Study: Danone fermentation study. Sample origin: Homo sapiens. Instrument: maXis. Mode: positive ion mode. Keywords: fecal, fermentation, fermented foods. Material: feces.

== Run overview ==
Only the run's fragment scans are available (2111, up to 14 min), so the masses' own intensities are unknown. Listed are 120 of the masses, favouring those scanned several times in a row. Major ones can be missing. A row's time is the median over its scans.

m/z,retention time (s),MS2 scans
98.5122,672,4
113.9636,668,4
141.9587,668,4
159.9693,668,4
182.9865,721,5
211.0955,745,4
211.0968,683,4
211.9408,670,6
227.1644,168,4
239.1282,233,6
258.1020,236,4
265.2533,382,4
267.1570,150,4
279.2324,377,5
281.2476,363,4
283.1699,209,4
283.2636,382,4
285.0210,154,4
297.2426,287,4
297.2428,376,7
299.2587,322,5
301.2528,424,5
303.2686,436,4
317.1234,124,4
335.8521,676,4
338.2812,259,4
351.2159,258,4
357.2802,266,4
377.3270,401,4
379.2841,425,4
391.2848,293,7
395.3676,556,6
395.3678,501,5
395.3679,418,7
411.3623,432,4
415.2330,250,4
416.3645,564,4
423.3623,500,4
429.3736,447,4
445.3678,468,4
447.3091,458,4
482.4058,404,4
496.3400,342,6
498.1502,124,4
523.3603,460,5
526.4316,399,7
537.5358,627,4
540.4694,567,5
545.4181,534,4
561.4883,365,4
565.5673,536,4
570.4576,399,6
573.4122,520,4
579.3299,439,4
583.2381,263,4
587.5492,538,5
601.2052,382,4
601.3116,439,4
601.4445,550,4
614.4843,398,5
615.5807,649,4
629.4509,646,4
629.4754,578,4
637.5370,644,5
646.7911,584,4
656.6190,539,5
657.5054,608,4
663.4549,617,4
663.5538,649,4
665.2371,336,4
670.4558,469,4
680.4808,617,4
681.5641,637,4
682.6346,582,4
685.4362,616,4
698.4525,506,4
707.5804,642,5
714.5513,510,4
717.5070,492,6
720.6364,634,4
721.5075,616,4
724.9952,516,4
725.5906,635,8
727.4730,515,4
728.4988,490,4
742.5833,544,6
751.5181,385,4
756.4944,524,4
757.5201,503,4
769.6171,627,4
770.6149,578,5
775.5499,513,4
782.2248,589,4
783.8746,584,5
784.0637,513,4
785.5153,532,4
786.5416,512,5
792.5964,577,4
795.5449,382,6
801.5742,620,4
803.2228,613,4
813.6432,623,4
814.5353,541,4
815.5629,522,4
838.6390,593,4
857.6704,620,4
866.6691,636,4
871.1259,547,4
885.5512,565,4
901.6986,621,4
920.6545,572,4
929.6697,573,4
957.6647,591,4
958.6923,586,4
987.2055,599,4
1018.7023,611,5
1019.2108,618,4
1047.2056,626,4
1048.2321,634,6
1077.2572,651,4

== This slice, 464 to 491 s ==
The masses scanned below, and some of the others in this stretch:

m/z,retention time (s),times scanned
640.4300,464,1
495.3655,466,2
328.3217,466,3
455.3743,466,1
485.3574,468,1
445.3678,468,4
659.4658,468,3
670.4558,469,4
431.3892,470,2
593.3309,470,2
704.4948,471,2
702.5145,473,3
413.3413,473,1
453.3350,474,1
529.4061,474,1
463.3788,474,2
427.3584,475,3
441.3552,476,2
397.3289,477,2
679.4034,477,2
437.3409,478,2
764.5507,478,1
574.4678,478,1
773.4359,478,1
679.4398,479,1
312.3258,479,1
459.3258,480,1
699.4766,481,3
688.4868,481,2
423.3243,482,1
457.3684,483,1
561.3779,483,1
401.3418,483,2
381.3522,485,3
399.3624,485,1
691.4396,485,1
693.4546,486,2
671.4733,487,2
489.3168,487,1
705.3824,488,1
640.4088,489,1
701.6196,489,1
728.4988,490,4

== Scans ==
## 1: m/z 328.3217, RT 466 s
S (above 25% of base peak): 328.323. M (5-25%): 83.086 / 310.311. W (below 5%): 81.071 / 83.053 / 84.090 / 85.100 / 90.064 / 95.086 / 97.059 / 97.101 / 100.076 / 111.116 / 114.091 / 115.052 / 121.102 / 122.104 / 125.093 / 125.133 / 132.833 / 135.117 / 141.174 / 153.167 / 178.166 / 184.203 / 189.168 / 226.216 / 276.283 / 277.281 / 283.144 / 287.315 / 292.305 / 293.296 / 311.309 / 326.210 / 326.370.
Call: Ion formula C20H42NO2+; adduct and structure open. Confidence 0.99.
Annotated peaks:
- 81.071 C6H9+
- 83.086 C6H11+
- 95.086 C7H11+
- 97.101 C7H13+
- 100.076 C5H10NO+
- 111.116 C8H15+
- 114.091 C6H12NO+
- 121.102 C9H13+
- 125.133 C9H17+
- 135.117 C10H15+
- 226.216 C14H28NO+ loss of C6H14O
- 310.311 C20H40NO+ loss of H2O
- 328.323 precursor

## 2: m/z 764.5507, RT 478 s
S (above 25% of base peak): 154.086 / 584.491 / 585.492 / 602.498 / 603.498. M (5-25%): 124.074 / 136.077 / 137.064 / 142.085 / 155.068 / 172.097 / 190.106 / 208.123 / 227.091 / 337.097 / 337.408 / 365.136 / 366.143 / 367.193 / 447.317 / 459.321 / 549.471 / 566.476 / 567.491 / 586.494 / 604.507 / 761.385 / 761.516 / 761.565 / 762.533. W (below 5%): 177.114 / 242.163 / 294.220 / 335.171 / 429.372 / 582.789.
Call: Ion formula C38H79NNaO12+; adduct and structure open. This ion alone may not settle the call. Confidence 0.91.
Annotated peaks:
- 154.086 C8H12NO2+
- 155.068 C6H12NaO3+
- 172.097 C8H14NO3+
- 227.091 C11H15O5+
- 549.471 C31H65O7+
- 566.476 C32H65NNaO5+ loss of C6H14O7
- 602.498 C34H68NO7+

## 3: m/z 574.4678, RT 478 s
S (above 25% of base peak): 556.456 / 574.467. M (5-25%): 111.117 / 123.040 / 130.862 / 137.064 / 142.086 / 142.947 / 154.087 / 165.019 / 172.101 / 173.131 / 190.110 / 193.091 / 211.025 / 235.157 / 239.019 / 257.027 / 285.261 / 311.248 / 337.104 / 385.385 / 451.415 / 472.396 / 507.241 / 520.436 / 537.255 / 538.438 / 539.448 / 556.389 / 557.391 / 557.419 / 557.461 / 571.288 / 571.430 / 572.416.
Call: Ion formula probably C32H64NO7+.

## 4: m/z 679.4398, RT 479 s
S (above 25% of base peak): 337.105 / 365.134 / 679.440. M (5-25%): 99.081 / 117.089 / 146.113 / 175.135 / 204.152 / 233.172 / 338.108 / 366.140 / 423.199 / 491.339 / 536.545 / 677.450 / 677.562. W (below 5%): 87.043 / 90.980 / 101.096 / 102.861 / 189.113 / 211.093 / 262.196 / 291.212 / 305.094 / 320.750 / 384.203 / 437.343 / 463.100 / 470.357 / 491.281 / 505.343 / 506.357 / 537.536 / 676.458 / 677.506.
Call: Ion formula C36H64NaO10+; adduct and structure open. This ion alone may not settle the call.

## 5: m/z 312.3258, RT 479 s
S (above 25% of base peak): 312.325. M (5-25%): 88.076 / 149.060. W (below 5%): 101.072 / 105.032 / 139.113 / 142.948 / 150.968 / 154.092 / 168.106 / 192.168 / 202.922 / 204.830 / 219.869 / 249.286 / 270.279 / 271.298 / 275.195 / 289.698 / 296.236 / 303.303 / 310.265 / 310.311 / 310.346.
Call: Ion formula C20H42NO+; adduct and structure open. A better scan would help confirm this.

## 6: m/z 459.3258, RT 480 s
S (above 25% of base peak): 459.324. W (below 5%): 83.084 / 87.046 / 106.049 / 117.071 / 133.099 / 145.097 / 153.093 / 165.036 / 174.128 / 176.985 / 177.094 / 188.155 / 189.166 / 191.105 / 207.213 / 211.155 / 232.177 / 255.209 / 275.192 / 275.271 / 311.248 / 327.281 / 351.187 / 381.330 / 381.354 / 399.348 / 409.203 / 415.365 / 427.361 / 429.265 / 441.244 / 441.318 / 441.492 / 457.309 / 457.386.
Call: Ion formula probably C30H44NaO2+. This ion alone may not settle the call.

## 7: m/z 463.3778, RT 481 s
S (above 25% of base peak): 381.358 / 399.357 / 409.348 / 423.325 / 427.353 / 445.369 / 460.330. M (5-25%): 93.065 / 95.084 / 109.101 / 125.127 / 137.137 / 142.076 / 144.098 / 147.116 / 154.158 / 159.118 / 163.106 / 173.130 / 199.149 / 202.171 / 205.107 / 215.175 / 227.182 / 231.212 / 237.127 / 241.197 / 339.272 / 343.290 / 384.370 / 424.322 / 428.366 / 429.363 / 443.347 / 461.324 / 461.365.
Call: Ion formula probably C29H51O4+. Some main peaks are unassigned, so the spectrum may be mixed.

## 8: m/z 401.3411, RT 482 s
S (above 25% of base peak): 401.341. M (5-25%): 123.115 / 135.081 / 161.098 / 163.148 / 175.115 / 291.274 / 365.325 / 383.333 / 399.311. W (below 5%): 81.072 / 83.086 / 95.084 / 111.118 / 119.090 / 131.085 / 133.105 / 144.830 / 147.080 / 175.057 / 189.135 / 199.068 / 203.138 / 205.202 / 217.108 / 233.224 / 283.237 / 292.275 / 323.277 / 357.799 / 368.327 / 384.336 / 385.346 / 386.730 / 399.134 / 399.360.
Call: Ion formula probably C27H45O2+.

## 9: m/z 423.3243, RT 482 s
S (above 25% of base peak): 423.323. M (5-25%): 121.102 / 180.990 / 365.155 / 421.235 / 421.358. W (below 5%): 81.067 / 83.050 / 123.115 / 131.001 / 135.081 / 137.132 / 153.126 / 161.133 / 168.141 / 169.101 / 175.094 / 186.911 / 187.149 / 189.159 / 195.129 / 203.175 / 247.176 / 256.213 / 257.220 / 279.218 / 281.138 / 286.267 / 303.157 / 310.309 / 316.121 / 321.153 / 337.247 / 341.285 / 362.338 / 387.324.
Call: Ion formula C27H44NaO2+; adduct and structure open. This ion alone may not settle the call.

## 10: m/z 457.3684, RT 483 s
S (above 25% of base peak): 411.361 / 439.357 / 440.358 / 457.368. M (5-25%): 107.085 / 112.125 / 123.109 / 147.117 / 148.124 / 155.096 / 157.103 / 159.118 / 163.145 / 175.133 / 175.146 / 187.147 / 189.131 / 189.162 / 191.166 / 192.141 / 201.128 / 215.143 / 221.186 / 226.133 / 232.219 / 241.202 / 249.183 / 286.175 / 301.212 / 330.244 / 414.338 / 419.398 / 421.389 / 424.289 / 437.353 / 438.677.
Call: Ion formula C30H49O3+; adduct and structure open. Confidence 1.00. Class: Prenol lipids.
Annotated peaks:
- 107.085 C8H11+
- 147.117 C11H15+
- 159.118 C12H15+
- 175.133 C9H19O3+
- 201.128 C14H17O+
- 215.143 C15H19O+
- 232.219 C17H28+•
- 411.361 C29H47O+ loss of CH2O2
- 439.357 C30H47O2+ loss of H2O
- 457.368 precursor
Chance of each structure for C30H48O3 [M+H]+:
- Katonic acid, CC1(C(=O)O)CCC2(C)CCC3(C)C(=CCC4C5(C)CCC(O)C(C)(C)C5CCC43C)C2C1, p=7%
- Oleanolic acid, CC1(C)CCC2(C(=O)O)CCC3(C)C(=CCC4C5(C)CCC(O)C(C)(C)C5CCC43C)C2C1, p=4%
- Polpunonic acid, CC1C(=O)CCC2C1(C)CCC1C2(C)CCC2(C)C3CC(C)(C(=O)O)CCC3(C)CCC12C, p=4%
- not listed, p=85%

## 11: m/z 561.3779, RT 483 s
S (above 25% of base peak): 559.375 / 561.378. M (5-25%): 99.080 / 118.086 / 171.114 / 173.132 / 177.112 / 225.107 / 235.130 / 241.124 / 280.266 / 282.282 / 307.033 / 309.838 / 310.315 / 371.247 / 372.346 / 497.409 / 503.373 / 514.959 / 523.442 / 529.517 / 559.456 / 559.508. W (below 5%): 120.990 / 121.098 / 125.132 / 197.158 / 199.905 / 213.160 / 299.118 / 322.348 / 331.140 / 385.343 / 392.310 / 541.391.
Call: Fragments with one fitting formula: 173.132 C13H17+, 125.132 C9H17+, 118.086 C5H12NO2+.

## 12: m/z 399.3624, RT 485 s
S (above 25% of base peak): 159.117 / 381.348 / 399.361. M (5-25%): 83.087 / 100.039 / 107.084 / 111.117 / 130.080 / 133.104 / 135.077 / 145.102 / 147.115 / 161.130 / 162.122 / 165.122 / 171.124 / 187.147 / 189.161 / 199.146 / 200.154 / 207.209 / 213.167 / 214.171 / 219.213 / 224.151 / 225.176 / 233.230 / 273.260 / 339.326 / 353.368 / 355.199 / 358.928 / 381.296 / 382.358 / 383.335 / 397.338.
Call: Ion formula C28H47O+; adduct and structure open.

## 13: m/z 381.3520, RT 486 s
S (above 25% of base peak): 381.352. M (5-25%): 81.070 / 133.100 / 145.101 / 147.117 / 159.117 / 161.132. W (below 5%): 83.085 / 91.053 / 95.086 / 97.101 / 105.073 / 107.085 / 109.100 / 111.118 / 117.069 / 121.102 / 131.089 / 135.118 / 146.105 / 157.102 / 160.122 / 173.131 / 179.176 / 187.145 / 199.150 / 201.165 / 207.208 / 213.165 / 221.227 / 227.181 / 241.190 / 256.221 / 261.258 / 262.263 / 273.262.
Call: Ion C28H45+, likely [M+H-2H2O]+ of C28H48O2; structure open. Confidence 0.80. Class: Steroids and steroid derivatives.
Annotated peaks:
- 81.070 C6H9+
- 83.085 C6H11+
- 95.086 C7H11+
- 97.101 C7H13+
- 107.085 C8H11+
- 117.069 C9H9+
- 121.102 C9H13+
- 145.101 C11H13+
- 147.117 C11H15+
- 157.102 C12H13+
- 159.117 C12H15+
- 161.132 C12H17+
- 201.165 C15H21+ loss of C13H24
- 221.227 C16H29+ loss of C12H16
- 261.258 C19H33+ loss of C9H12
- 381.352 precursor
Chance of each structure for C28H48O2 [M+H-2H2O]+:
- CC(C)C(C)CCC(C)C1CCC2C3C(O)C=C4CC(O)CCC4(C)C3CCC12C, p=10%
- not listed, p=90%

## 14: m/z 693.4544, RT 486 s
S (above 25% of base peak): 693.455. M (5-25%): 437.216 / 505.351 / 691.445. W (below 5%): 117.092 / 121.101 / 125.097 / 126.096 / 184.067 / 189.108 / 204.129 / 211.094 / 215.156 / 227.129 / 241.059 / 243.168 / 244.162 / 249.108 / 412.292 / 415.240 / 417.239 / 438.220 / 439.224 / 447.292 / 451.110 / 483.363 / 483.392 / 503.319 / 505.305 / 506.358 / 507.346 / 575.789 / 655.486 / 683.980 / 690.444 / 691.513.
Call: Ion formula probably C37H66NaO10+.
Annotated peaks:
- 117.092 C6H13O2+
- 121.101 C9H13+
- 211.094 C9H16NaO4+
- 437.216 C21H34NaO8+
- 447.292 C21H44NaO8+
- 503.319 C24H48NaO9+ loss of C13H18O
- 693.455 precursor

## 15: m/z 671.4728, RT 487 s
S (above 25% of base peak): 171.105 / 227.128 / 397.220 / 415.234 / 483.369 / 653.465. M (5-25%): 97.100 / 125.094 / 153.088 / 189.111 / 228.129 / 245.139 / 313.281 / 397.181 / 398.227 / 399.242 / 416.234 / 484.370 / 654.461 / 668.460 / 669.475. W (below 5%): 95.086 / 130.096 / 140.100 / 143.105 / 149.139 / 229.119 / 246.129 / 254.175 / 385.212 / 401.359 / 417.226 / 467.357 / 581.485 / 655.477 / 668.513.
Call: Ion formula C37H67O10+; adduct and structure open. A better scan would help confirm this.

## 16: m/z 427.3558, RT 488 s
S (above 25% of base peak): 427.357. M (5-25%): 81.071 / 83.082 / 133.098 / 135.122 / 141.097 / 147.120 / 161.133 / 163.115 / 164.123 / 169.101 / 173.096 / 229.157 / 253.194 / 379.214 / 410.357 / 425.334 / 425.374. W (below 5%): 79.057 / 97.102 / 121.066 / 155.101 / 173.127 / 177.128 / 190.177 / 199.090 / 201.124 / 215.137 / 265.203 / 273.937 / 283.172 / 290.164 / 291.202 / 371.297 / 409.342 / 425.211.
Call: Ion formula probably C29H47O2+. A better scan would help confirm this.

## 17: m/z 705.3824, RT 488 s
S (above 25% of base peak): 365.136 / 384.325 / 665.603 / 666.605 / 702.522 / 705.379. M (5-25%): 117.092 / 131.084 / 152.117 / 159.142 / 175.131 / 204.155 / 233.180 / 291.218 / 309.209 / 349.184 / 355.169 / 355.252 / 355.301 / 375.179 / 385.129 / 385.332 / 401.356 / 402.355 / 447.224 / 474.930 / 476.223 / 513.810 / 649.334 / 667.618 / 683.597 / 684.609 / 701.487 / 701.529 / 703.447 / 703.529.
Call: Ion formula probably C36H58NaO12+.

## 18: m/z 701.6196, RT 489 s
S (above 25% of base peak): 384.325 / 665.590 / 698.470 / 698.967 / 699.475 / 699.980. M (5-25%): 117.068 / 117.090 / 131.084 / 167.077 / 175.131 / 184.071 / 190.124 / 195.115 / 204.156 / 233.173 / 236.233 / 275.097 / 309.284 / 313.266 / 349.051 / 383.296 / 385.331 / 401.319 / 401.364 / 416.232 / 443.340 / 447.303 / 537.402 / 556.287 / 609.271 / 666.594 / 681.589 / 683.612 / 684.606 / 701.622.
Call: Ion formula probably C44H81N2O4+. A better scan would help confirm this.

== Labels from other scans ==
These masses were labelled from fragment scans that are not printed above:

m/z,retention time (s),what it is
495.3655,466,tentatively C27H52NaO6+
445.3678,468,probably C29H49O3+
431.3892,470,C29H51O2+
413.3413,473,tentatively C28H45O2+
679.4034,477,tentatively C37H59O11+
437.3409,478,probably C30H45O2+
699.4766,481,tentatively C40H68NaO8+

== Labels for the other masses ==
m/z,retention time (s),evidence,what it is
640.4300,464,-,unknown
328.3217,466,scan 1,C20H42NO2+
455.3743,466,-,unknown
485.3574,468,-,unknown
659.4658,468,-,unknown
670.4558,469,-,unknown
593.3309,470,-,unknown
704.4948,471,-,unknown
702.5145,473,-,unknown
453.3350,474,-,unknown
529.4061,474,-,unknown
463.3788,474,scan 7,tentatively C29H51O4+ (the spectrum may be mixed)
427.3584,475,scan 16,tentatively C29H47O2+
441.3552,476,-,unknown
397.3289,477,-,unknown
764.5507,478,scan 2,probably C38H79NNaO12+
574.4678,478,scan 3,tentatively C32H64NO7+
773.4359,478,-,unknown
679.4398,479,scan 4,probably C36H64NaO10+
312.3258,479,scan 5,probably C20H42NO+
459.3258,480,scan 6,tentatively C30H44NaO2+
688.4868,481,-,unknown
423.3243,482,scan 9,probably C27H44NaO2+
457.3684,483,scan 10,C30H49O3+
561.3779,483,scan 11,unknown
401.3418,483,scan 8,tentatively C27H45O2+
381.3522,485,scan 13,probably C28H48O2 [M+H-2H2O]+
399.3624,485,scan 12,probably C28H47O+
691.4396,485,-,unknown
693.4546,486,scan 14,tentatively C37H66NaO10+
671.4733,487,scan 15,probably C37H67O10+
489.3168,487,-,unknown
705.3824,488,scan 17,tentatively C36H58NaO12+
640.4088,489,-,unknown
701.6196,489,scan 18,tentatively C44H81N2O4+
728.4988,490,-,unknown